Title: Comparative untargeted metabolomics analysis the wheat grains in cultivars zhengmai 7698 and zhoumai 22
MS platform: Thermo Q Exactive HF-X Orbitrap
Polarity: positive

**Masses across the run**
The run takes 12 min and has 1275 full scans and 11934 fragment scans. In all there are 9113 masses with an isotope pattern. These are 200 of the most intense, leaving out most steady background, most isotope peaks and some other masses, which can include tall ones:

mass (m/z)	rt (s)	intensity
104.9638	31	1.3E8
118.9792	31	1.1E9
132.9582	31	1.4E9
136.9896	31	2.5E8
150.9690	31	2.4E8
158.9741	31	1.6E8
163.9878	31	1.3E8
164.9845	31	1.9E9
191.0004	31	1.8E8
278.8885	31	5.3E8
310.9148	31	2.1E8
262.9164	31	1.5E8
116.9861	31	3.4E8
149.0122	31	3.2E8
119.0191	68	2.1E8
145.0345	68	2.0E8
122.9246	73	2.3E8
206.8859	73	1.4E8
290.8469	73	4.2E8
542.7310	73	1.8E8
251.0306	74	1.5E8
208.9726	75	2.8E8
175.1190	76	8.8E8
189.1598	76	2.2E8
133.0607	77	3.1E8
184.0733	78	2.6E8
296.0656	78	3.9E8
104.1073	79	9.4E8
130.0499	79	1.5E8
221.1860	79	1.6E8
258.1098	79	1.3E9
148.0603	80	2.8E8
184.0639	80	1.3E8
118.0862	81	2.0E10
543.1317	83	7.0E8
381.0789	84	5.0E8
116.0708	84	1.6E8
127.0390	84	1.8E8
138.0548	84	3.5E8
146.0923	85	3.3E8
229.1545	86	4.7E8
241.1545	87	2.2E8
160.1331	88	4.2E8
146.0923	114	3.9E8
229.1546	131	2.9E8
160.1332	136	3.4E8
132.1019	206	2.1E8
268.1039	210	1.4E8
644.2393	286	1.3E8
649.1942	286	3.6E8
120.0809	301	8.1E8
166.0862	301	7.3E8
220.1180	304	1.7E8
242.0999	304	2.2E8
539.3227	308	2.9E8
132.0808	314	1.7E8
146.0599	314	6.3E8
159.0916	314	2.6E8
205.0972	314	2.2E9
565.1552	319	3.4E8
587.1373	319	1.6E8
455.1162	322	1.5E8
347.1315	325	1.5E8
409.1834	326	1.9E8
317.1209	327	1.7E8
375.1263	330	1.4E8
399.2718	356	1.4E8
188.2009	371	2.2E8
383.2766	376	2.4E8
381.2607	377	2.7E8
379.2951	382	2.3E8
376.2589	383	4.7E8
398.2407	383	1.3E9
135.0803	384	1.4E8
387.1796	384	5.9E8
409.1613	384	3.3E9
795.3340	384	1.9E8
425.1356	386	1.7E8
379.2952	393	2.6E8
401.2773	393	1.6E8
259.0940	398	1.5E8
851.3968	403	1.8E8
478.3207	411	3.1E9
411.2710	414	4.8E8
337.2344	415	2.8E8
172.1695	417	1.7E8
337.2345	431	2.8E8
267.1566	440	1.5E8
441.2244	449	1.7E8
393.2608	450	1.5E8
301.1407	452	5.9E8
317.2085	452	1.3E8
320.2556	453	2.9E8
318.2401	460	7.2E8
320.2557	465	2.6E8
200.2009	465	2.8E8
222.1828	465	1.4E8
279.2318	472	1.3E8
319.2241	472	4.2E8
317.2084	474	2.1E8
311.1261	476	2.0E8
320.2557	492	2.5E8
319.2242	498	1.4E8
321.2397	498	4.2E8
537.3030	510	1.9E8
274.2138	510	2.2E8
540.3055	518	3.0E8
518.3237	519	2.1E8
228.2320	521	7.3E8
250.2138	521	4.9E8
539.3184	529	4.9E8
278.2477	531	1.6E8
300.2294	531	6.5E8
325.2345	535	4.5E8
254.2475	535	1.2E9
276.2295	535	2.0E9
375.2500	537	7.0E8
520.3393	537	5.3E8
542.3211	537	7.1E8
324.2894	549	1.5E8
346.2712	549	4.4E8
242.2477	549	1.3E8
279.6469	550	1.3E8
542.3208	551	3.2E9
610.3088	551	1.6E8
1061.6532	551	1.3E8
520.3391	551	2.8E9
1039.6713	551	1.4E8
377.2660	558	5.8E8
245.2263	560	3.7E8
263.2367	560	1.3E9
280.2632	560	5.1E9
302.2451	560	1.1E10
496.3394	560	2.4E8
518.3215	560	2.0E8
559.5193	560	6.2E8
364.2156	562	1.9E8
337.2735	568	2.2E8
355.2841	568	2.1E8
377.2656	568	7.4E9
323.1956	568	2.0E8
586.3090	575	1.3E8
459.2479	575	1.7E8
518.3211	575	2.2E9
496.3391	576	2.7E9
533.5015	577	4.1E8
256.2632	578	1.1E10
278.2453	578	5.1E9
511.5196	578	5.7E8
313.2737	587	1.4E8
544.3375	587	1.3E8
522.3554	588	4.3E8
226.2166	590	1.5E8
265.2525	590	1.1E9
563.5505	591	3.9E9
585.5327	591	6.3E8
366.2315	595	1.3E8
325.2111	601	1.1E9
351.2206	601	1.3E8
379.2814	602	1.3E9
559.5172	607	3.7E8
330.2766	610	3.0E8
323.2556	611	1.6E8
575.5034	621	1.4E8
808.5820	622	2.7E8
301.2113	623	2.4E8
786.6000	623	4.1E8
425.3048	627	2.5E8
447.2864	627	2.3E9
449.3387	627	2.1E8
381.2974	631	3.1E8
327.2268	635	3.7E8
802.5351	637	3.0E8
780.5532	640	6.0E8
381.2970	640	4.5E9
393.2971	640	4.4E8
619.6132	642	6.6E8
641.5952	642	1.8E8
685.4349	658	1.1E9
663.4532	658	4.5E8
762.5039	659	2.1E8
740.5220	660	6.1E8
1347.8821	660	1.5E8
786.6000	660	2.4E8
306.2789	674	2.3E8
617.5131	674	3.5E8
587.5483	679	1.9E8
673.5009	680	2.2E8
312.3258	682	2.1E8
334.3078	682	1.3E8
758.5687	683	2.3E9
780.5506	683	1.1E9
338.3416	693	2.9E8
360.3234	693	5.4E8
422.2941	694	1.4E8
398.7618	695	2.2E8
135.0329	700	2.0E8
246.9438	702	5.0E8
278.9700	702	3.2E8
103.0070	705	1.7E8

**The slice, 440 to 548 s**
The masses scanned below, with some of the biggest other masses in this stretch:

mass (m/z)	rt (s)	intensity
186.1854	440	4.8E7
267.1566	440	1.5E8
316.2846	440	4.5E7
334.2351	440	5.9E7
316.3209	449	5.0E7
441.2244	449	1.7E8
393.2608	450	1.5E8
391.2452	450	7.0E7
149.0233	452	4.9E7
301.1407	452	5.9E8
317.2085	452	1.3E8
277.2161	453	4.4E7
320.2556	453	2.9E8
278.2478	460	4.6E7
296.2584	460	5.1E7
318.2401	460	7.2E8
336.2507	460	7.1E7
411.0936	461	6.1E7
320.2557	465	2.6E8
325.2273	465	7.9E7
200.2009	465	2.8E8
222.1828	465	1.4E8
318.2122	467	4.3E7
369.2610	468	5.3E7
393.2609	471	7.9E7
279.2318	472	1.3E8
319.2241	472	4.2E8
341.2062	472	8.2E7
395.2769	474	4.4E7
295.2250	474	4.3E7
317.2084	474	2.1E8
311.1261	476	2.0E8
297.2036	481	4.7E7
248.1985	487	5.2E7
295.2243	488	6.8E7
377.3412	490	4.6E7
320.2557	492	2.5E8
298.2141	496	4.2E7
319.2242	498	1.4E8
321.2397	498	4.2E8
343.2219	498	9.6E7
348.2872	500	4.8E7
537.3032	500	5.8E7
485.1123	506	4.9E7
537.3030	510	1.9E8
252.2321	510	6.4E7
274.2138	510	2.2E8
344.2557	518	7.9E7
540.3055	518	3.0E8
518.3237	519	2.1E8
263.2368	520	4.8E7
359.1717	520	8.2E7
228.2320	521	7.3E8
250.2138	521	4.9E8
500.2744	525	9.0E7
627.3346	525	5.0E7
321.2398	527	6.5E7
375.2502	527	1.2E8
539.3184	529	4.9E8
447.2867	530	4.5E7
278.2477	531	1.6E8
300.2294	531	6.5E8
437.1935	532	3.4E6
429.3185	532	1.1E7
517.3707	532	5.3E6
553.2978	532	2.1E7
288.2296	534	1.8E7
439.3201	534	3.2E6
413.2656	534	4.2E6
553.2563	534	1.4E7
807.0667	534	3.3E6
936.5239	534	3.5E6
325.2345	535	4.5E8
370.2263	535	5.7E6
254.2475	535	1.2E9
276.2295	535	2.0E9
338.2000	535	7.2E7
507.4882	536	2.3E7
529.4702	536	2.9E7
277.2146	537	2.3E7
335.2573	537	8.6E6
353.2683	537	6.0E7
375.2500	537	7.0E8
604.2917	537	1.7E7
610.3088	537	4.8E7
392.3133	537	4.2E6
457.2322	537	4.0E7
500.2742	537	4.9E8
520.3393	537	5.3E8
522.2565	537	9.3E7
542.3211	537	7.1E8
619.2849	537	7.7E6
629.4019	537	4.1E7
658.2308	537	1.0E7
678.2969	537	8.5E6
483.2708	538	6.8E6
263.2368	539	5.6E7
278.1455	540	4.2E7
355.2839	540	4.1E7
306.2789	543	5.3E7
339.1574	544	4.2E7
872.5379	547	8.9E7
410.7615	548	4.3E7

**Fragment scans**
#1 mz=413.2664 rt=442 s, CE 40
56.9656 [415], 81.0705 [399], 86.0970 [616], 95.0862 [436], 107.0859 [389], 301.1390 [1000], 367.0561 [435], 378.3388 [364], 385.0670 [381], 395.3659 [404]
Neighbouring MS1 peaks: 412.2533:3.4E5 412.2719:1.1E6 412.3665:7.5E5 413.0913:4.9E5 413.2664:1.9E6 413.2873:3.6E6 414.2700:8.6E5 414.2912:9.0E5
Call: Small ions: 107.0859 C8H11+, 95.0862 C7H11+, 86.0970 C5H12N+, 81.0705 C6H9+. The spectrum may be mixed.

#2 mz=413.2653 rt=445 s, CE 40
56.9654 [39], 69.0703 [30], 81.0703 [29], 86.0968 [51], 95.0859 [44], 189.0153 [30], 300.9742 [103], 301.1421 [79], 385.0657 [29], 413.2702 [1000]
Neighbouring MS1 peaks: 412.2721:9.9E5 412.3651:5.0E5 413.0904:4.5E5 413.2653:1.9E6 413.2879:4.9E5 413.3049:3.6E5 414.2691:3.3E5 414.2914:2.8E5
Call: Small ions: 95.0859 C7H11+, 86.0968 C5H12N+, 81.0703 C6H9+, 69.0703 C5H9+. The spectrum may be mixed.

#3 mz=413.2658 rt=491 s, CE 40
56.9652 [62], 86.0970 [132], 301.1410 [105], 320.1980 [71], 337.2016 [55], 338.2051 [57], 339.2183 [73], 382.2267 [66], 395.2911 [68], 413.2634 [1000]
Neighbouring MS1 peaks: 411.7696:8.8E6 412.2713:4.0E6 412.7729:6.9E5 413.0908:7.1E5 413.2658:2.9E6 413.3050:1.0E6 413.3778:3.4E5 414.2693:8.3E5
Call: Small ions: 86.0970 C5H12N+. The spectrum may be mixed.

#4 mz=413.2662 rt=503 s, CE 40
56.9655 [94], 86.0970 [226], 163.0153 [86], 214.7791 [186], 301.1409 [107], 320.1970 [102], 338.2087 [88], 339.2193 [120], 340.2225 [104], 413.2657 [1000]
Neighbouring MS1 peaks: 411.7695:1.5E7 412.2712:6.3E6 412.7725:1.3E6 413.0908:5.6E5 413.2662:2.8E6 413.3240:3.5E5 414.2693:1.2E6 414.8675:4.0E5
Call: Small ions: 86.0970 C5H12N+. The spectrum may be mixed.

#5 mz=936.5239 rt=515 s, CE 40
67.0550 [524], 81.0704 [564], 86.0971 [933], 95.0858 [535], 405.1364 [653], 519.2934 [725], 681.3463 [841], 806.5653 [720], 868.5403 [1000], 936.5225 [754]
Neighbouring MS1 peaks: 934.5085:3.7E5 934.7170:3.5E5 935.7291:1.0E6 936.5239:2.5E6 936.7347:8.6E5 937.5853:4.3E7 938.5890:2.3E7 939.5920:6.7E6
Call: Small ions: 95.0858 C7H11+, 86.0971 C5H12N+, 81.0704 C6H9+, 67.0550 C5H7+.

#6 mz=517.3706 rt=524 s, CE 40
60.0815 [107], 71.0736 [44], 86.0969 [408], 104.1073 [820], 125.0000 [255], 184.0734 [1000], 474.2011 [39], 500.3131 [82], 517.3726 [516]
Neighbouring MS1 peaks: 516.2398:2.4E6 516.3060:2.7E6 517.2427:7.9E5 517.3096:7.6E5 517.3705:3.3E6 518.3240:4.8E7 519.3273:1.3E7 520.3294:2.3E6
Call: Small ions: 104.1073 C5H14NO+, 86.0969 C5H12N+, 60.0815 C3H10N+.

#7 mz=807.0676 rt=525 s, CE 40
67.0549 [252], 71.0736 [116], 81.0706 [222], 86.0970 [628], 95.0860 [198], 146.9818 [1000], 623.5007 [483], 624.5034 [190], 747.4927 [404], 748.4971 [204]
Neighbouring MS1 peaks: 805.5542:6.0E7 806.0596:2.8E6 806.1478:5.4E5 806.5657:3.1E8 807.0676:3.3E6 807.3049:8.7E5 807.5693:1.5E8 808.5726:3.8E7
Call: Small ions: 95.0860 C7H11+, 86.0970 C5H12N+, 81.0706 C6H9+, 67.0549 C5H7+. The spectrum may be mixed.

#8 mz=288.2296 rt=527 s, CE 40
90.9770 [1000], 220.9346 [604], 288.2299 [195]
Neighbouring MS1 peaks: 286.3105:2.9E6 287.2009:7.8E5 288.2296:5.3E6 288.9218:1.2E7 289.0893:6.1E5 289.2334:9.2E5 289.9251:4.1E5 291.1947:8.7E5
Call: Composition C17H31NNaO+; not identified further. This ion alone may not settle the call. Much of the strong signal is not assigned to this ion. The spectrum may be mixed.

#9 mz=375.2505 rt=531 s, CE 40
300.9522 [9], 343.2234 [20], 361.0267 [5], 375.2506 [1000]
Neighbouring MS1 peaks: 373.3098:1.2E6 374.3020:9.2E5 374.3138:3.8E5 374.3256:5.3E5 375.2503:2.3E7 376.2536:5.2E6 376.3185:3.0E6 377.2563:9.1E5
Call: Ion formula probably C21H36NaO4+. Possibly formed in the source.

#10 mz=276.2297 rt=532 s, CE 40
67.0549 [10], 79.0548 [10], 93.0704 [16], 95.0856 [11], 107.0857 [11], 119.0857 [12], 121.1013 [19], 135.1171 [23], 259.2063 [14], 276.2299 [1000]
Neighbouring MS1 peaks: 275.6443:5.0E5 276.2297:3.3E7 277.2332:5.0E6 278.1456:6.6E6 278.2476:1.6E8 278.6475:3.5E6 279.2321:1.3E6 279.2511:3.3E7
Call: Tentatively the lipid FA 16:1 amide (C16H31NO, [M+Na]+). This ion alone may not settle the call. (p = 0.70).
Peak assignments: m/z 67.0549 C5H7+; m/z 79.0548 C6H7+; m/z 93.0704 C7H9+; m/z 95.0856 C7H11+ (loss of C9H20NNaO); m/z 107.0857 C8H11+; m/z 119.0857 C9H11+; m/z 121.1013 C9H13+; m/z 135.1171 C10H15+; m/z 276.2299 C16H31NNaO+ (precursor)

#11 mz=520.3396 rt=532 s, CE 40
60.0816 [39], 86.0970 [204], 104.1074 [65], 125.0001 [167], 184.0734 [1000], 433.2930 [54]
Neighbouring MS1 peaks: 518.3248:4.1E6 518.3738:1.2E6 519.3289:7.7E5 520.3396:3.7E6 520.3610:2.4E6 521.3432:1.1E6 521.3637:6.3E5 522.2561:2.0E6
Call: [M+H]+ of LPC 18:2, C26H50NO7P (rule-based lipid annotation). Double-bond position and branching are not determined.
Peak assignments: m/z 86.0970 C5H12N+; m/z 104.1074 C5H14NO+; m/z 125.0001 C2H6O4P+; m/z 184.0734 C5H15NO4P+

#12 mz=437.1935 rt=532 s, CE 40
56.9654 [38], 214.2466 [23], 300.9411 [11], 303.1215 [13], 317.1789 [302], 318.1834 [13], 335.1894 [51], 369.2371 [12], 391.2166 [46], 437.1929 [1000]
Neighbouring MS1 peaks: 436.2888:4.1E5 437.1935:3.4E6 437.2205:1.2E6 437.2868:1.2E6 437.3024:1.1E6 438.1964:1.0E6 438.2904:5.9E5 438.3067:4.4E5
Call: Ion formula probably C24H30NaO6+. This scan alone may not settle the call. The spectrum may be mixed.

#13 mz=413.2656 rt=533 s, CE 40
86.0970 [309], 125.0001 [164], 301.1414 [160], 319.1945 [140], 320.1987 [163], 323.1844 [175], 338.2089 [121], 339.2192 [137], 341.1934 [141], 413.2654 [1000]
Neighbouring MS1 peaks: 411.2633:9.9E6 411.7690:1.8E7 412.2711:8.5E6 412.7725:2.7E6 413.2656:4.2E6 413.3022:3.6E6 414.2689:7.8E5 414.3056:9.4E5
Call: Small ions: 86.0970 C5H12N+. The spectrum may be mixed.

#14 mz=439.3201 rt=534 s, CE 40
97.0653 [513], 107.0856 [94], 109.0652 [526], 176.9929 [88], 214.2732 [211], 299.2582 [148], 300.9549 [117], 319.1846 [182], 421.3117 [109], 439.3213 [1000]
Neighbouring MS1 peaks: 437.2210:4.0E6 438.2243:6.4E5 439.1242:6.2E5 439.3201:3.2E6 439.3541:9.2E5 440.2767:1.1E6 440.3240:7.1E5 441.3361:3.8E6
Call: Ion formula probably C29H43O3+. (p = 0.63).
Peak assignments: m/z 97.0653 C6H9O+; m/z 107.0856 C8H11+; m/z 109.0652 C7H9O+; m/z 299.2582 C18H35O3+ (loss of C11H8); m/z 421.3117 C29H41O2+ (loss of H2O); m/z 439.3213 C29H43O3+ (precursor)

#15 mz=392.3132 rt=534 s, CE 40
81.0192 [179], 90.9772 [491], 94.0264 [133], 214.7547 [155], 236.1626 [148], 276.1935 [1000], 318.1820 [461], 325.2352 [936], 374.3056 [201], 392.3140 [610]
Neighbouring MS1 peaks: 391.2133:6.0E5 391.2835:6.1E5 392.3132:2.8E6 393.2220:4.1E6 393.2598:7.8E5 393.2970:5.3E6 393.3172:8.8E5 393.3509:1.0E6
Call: No confident match or formula.

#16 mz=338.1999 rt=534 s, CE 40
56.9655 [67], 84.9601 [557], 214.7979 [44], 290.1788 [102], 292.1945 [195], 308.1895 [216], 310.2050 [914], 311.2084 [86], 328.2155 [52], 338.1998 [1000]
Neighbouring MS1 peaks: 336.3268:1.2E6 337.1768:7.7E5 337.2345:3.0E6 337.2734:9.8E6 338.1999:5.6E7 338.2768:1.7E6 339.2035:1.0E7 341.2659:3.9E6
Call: Losses from the precursor: CO to 310.2050, CH2O to 308.1895, CH2O2 to 292.1945.

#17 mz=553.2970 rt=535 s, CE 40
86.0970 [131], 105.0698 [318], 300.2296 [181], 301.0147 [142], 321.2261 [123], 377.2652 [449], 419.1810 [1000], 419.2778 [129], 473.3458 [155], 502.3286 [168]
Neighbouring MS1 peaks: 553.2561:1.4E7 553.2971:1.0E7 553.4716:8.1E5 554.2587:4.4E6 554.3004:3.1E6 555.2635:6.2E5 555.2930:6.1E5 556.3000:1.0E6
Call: Losses from the precursor: C6H8O6 to 377.2652. Small ions: 105.0698 C8H9+, 86.0970 C5H12N+. The spectrum may be mixed.

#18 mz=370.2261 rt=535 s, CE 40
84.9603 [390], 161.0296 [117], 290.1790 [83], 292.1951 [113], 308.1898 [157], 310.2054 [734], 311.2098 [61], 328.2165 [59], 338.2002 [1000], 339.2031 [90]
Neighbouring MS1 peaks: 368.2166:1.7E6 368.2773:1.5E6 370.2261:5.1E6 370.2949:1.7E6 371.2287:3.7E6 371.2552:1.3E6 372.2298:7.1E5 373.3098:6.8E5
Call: Losses from the precursor: CH4O to 338.2002, C2H4O2 to 310.2054.

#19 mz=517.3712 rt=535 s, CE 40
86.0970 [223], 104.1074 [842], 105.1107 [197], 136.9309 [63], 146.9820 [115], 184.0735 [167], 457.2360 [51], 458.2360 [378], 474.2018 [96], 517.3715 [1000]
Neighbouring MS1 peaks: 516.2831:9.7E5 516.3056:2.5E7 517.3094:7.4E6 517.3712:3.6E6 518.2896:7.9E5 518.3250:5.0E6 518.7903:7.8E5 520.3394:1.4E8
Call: Small ions: 104.1074 C5H14NO+, 86.0970 C5H12N+. The spectrum may be mixed.

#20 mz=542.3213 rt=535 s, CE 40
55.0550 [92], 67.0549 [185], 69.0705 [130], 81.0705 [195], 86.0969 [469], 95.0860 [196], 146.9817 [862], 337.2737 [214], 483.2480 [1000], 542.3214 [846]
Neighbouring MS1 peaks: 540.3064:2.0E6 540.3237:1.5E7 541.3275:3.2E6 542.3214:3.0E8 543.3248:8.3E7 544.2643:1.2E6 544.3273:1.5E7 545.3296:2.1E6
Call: Comes out with scan 11, and together they fit one molecule, C26H50NO7P, as [M+H]+ there and [M+Na]+ here. Probably LPC 18:2, C26H50NO7P, as [M+Na]+. (p = 0.85).
Peak assignments: m/z 55.0550 C4H7+; m/z 67.0549 C5H7+; m/z 69.0705 C5H9+; m/z 81.0705 C6H9+; m/z 86.0969 C5H12N+; m/z 95.0860 C7H11+; m/z 146.9817 C2H5NaO4P+; m/z 337.2737 C21H37O3+; m/z 483.2480 C23H41NaO7P+ (loss of C3H9N); m/z 542.3214 C26H50NNaO7P+ (precursor)

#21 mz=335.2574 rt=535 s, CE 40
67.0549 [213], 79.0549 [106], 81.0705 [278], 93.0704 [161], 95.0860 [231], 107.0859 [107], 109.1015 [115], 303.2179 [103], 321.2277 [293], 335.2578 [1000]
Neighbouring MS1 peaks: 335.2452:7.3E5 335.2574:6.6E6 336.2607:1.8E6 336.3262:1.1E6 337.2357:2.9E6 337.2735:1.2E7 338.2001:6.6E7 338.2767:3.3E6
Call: Composition C21H35O3+; not identified further. This scan alone may not settle the call. (p = 0.98).
Peak assignments: m/z 67.0549 C5H7+; m/z 79.0549 C6H7+; m/z 81.0705 C6H9+; m/z 93.0704 C7H9+; m/z 95.0860 C7H11+; m/z 107.0859 C8H11+; m/z 109.1015 C8H13+; m/z 335.2578 C21H35O3+ (precursor)

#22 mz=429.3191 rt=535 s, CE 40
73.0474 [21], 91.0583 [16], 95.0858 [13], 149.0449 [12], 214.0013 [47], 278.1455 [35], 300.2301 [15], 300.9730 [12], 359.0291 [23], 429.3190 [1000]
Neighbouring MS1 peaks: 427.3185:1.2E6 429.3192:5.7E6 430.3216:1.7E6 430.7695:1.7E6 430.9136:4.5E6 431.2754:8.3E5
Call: Likely siloxane background ion. (p = 0.95)

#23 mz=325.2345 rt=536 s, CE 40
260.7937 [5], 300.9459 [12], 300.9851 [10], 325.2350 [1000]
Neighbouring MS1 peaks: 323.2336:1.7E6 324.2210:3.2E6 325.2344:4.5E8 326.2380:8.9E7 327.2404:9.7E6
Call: Composition C17H34NaO4+; not identified further. This ion alone may not settle the call.

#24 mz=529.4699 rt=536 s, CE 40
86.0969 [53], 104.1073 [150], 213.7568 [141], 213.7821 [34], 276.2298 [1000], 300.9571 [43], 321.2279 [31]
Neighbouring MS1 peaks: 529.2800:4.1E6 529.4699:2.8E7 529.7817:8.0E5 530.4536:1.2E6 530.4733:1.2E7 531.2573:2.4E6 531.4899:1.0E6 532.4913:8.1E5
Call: Appears at about the same time as scan 10, and the two masses fit one molecule, C16H31NO, as [M+Na]+ there and [2M+Na]+ here. The ion is then C32H62N2NaO2+.
Peak assignments: m/z 86.0969 C5H12N+; m/z 104.1073 C5H14NO+; m/z 276.2298 C16H31NNaO+

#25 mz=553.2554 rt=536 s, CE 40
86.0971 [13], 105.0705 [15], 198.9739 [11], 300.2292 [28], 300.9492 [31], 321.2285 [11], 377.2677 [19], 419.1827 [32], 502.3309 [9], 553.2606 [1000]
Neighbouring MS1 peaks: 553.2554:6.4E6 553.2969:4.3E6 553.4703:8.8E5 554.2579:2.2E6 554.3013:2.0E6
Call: Small ions: 105.0705 C8H9+, 86.0971 C5H12N+.

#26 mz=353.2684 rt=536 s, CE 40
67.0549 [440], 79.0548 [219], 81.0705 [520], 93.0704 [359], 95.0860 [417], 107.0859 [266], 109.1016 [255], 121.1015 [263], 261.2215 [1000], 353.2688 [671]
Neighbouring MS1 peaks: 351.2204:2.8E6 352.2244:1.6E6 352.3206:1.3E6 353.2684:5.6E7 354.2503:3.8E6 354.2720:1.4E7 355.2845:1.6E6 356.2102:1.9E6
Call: Tentatively the lipid MG 18:3 (C21H36O4, [M+H]+). (p = 0.57).
Peak assignments: m/z 67.0549 C5H7+; m/z 79.0548 C6H7+; m/z 81.0705 C6H9+; m/z 93.0704 C7H9+; m/z 95.0860 C7H11+; m/z 107.0859 C8H11+; m/z 109.1016 C8H13+; m/z 121.1015 C9H13+; m/z 261.2215 C18H29O+ (loss of C3H8O3); m/z 353.2688 C21H37O4+ (precursor)

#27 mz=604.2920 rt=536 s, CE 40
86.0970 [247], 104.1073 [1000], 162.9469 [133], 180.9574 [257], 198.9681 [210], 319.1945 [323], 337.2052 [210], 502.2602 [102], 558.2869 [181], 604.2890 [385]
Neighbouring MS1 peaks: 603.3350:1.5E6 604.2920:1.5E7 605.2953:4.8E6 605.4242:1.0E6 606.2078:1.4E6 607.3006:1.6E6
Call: Losses from the precursor: CH2O2 to 558.2869. Small ions: 104.1073 C5H14NO+, 86.0970 C5H12N+.

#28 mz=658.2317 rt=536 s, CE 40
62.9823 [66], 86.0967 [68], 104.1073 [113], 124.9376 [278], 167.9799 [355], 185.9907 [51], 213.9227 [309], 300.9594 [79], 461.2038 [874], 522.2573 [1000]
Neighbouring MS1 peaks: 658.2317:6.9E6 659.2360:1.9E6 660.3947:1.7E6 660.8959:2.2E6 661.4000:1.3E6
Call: Small ions: 104.1073 C5H14NO+, 86.0967 C5H12N+.

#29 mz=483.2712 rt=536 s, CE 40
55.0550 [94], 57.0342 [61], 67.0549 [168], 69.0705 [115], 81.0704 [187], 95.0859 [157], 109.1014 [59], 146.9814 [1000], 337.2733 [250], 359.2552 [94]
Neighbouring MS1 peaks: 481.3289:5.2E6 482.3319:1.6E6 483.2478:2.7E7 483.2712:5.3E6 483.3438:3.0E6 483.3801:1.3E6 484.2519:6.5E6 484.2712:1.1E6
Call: Small ions: 109.1014 C8H13+, 95.0859 C7H11+, 81.0704 C6H9+, 69.0705 C5H9+, 67.0549 C5H7+, 57.0342 C3H5O+, 55.0550 C4H7+. The spectrum may be mixed.

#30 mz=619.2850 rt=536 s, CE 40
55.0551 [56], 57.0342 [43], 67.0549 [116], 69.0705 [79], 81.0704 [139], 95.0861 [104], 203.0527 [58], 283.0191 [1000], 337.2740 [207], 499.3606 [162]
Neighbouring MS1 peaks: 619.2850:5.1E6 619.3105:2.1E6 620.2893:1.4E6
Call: Probably LPI 18:2, C27H49O12P, as [M+Na]+. (p = 0.88).
Peak assignments: m/z 55.0551 C4H7+; m/z 57.0342 C3H5O+; m/z 67.0549 C5H7+; m/z 69.0705 C5H9+; m/z 81.0704 C6H9+; m/z 95.0861 C7H11+; m/z 203.0527 C6H12NaO6+; m/z 283.0191 C6H13NaO9P+; m/z 337.2740 C21H37O3+

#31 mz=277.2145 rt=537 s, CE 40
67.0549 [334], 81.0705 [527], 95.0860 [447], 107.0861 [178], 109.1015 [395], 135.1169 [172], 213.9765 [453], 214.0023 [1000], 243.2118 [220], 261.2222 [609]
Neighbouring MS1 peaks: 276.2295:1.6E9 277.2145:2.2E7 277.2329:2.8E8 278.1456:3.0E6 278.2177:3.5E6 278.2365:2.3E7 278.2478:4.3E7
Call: Ion formula probably C18H29O2+. (p = 0.79) The spectrum may be mixed.
Peak assignments: m/z 67.0549 C5H7+; m/z 81.0705 C6H9+ (loss of C12H20O2); m/z 95.0860 C7H11+ (loss of C11H18O2); m/z 107.0861 C8H11+ (loss of C10H18O2); m/z 109.1015 C8H13+ (loss of C10H16O2); m/z 135.1169 C10H15+ (loss of C8H14O2)

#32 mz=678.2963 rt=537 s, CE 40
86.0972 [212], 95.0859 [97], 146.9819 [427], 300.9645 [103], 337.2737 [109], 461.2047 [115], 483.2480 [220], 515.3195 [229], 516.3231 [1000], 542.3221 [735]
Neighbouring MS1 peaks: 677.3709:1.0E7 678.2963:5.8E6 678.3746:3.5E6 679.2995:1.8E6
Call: Small ions: 95.0859 C7H11+, 86.0972 C5H12N+.

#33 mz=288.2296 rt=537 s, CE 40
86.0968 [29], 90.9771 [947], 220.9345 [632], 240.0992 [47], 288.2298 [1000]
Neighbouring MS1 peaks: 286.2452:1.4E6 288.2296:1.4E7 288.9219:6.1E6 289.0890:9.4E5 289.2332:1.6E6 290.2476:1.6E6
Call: Composition C17H31NNaO+; not identified further. This ion alone may not settle the call. Much of the strong signal is not assigned to this ion.

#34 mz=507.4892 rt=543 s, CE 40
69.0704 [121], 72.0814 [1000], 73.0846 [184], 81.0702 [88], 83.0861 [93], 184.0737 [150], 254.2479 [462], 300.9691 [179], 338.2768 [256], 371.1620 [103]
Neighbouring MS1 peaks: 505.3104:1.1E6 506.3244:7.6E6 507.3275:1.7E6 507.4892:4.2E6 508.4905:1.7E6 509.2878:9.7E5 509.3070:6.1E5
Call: Appears at about the same time as scan 10, and the two masses fit one molecule, C16H31NO, as [M+Na]+ there and [2M+H]+ here. The ion is then C32H63N2O2+.
Peak assignments: m/z 69.0704 C5H9+; m/z 72.0814 C4H10N+; m/z 81.0702 C6H9+; m/z 83.0861 C6H11+; m/z 254.2479 C16H32NO+

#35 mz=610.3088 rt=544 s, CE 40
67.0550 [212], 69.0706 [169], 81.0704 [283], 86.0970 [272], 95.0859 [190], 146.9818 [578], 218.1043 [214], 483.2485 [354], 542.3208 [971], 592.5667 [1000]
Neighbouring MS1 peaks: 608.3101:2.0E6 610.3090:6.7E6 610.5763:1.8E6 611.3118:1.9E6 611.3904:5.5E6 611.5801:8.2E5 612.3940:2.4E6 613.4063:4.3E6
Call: Small ions: 95.0859 C7H11+, 86.0970 C5H12N+, 81.0704 C6H9+, 69.0706 C5H9+, 67.0550 C5H7+.

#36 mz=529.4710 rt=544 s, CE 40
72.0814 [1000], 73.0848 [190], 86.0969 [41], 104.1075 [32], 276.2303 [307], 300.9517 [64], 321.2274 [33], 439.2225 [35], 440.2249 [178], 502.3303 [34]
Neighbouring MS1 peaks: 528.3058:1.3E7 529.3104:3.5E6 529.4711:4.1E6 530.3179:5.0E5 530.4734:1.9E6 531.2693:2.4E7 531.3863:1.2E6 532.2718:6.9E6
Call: This mass peaks at the same time as that of scan 10, and the two masses fit one molecule, C16H31NO, as [M+Na]+ there and [2M+Na]+ here. Tentatively the lipid FA 16:1 amide (C16H31NO, [2M+Na]+). This ion alone may not settle the call. (p = 0.67).
Peak assignments: m/z 72.0814 C4H10N+; m/z 86.0969 C5H12N+; m/z 276.2303 C16H31NNaO+

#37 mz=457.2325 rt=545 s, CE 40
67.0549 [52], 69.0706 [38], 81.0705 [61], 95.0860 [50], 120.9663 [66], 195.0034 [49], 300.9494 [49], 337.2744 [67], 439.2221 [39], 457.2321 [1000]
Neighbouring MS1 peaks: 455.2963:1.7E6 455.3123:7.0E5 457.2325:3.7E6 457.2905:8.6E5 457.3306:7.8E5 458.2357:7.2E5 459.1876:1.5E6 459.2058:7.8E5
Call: Composition C21H39NaO7P+; not identified further. (p = 0.97).
Peak assignments: m/z 67.0549 C5H7+; m/z 69.0706 C5H9+; m/z 81.0705 C6H9+; m/z 95.0860 C7H11+; m/z 195.0034 C3H9NaO6P+; m/z 439.2221 C21H37NaO6P+ (loss of H2O); m/z 457.2321 C21H39NaO7P+ (precursor)

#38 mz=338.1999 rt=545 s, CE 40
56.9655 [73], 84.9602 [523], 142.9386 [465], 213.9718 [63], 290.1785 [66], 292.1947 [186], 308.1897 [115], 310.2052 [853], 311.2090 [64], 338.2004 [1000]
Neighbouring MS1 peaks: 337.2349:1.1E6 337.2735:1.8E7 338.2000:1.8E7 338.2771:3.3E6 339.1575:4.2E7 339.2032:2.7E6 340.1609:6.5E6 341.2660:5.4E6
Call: Losses from the precursor: CO to 310.2052, CH2O to 308.1897, CH2O2 to 292.1947.

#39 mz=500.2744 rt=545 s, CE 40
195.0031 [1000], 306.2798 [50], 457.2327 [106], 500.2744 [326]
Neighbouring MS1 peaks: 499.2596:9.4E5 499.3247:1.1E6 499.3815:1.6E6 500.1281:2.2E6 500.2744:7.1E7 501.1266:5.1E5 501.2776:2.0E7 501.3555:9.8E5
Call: Ion C23H44NNaO7P+, likely [M+Na]+ of C23H44NO7P; structure open. (p = 0.99). Class: Glycerophospholipids.
Possible structures for C23H44NO7P [M+Na]+ (probability): GP-NAE 18:2, CCCCCC=CCC=CCCCCCCCC(=O)NCCOP(=O)(O)OCC(O)CO: 0.24; something else: 0.76
Peak assignments: m/z 195.0031 C3H9NaO6P+; m/z 306.2798 C20H36NO+ (loss of C3H8NaO6P); m/z 457.2327 C21H39NaO7P+ (loss of C2H5N); m/z 500.2744 C23H44NNaO7P+ (precursor)

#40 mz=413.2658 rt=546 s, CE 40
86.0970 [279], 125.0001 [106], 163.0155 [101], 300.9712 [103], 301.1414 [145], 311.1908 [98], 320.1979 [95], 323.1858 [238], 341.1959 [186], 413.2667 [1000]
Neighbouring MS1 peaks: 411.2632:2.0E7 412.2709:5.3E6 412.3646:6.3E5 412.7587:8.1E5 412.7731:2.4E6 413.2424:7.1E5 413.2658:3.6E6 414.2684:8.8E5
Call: Small ions: 86.0970 C5H12N+. The spectrum may be mixed.

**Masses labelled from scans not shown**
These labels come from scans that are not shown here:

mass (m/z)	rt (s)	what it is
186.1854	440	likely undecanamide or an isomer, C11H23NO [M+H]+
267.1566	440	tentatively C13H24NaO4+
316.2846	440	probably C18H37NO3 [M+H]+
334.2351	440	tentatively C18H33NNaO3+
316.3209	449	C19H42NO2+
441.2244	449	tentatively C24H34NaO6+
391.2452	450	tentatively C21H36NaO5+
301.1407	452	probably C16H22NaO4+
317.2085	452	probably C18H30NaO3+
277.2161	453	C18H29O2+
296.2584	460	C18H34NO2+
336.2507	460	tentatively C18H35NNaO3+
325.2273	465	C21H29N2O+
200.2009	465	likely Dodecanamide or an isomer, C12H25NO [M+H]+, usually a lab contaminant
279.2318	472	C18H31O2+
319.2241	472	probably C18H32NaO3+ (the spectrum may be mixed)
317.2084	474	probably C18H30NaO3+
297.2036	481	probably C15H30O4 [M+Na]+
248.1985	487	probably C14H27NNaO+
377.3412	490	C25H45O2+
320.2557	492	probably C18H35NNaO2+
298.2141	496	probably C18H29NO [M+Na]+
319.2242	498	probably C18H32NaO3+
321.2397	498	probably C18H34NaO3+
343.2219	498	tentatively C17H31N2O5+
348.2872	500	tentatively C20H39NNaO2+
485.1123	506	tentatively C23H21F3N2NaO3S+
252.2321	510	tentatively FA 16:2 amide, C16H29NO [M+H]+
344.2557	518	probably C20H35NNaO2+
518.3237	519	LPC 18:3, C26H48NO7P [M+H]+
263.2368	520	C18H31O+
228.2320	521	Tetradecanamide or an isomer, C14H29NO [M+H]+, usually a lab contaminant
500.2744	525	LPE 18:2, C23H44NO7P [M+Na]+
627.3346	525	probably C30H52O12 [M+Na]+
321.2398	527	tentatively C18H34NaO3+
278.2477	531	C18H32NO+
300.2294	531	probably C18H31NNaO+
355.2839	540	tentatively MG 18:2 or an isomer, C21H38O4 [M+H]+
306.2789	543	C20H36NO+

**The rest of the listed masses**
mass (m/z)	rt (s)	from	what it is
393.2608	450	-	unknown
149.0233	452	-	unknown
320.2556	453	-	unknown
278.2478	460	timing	probably [M+H-H2O]+ of the molecule that gives 296.2584 (C18H33NO2)
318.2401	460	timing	probably [M+Na]+ of the molecule that gives 296.2584 (C18H33NO2)
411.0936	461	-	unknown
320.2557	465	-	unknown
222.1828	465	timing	probably [M+Na]+ of the molecule that gives 200.2009 (likely Dodecanamide or an isomer), usually a lab contaminant
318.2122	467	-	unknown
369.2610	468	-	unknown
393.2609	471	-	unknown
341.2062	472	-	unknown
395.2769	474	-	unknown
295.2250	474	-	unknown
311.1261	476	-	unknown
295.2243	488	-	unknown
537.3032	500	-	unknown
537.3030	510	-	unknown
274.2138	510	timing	probably [M+Na]+ of the molecule that gives 252.2321 (tentatively FA 16:2 amide)
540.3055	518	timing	probably [M+Na]+ of the molecule that gives 518.3237 (LPC 18:3)
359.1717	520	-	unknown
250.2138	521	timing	probably [M+Na]+ of the molecule that gives 228.2320 (Tetradecanamide or an isomer), usually a lab contaminant
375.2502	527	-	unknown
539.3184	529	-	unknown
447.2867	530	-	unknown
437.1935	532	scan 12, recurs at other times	tentatively C24H30NaO6+ (the spectrum may be mixed) (perhaps background, or a peak's tail)
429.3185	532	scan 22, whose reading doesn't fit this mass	unknown
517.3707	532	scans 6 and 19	unknown
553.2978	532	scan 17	unknown
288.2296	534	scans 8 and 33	probably C17H31NNaO+ (the spectrum may be mixed)
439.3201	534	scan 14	tentatively C29H43O3+
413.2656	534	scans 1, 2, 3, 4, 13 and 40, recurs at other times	unknown (perhaps background, or a peak's tail)
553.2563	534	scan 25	unknown
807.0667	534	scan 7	unknown
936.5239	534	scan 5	unknown
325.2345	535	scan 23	probably C17H34NaO4+
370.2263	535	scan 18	unknown
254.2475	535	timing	probably [M+H]+ of the molecule that gives 276.2295 (tentatively FA 16:1 amide), usually a lab contaminant
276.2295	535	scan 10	tentatively FA 16:1 amide, C16H31NO [M+Na]+, usually a lab contaminant
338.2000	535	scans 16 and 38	unknown
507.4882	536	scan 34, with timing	probably [2M+H]+ of the molecule that gives 276.2295 (tentatively FA 16:1 amide), usually a lab contaminant
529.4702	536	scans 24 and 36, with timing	probably [2M+Na]+ of the molecule that gives 276.2295 (tentatively FA 16:1 amide), usually a lab contaminant
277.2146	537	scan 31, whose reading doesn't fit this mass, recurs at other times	unknown (perhaps background, or a peak's tail)
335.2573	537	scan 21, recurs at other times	probably C21H35O3+ (perhaps background, or a peak's tail)
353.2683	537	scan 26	tentatively MG 18:3, C21H36O4 [M+H]+
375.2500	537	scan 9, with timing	probably [M+Na]+ of the molecule that gives 353.2683 (tentatively MG 18:3)
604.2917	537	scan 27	unknown
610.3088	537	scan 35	unknown
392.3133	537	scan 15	unknown
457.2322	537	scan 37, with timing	C21H39NaO7P+, probably an in-source fragment of the molecule that gives 500.2742 (C23H44NO7P)
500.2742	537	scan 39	probably C23H44NO7P [M+Na]+
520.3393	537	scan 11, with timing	probably [M+H]+ of the molecule that gives 542.3211 (likely LPC 18:2)
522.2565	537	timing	probably [M+2Na-H]+ of the molecule that gives 500.2742 (C23H44NO7P)
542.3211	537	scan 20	likely LPC 18:2, C26H50NO7P [M+Na]+
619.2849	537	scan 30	likely LPI 18:2, C27H49O12P [M+Na]+
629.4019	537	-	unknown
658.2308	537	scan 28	unknown
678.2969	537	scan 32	unknown
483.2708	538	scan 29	unknown
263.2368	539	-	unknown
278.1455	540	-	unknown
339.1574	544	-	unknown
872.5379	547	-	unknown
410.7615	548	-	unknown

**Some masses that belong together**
- At 460 s, 3 masses probably come from one molecule, C18H33NO2: 296.2584 [M+H]+, 318.2401 [M+Na]+ and 278.2478 [M+H-H2O]+.
- At 465 s, 2 masses probably come from one molecule, likely Dodecanamide or an isomer (C12H25NO), usually a lab contaminant: 200.2009 [M+H]+ and 222.1828 [M+Na]+.
- At 510 s, 2 masses probably come from one molecule, tentatively FA 16:2 amide (C16H29NO): 252.2321 [M+H]+ and 274.2138 [M+Na]+.
- At 519 s, 2 masses probably come from one molecule, LPC 18:3 (C26H48NO7P): 518.3237 [M+H]+ and 540.3055 [M+Na]+.
- At 521 s, 2 masses probably come from one molecule, Tetradecanamide or an isomer (C14H29NO), usually a lab contaminant: 228.2320 [M+H]+ and 250.2138 [M+Na]+.
- At 535 s, 4 masses probably come from one molecule, tentatively FA 16:1 amide (C16H31NO), usually a lab contaminant: 276.2295 [M+Na]+, 254.2475 [M+H]+, 507.4882 [2M+H]+ and 529.4702 [2M+Na]+.
- At 537 s, 2 masses probably come from one molecule, tentatively MG 18:3 (C21H36O4): 353.2683 [M+H]+ and 375.2500 [M+Na]+.
- At 537 s, 2 masses probably come from one molecule, likely LPC 18:2 (C26H50NO7P): 542.3211 [M+Na]+ and 520.3393 [M+H]+.
- At 537 s, 3 masses probably come from one molecule, C23H44NO7P: 500.2742 [M+Na]+, 522.2565 [M+2Na-H]+ and 457.2322 fragment.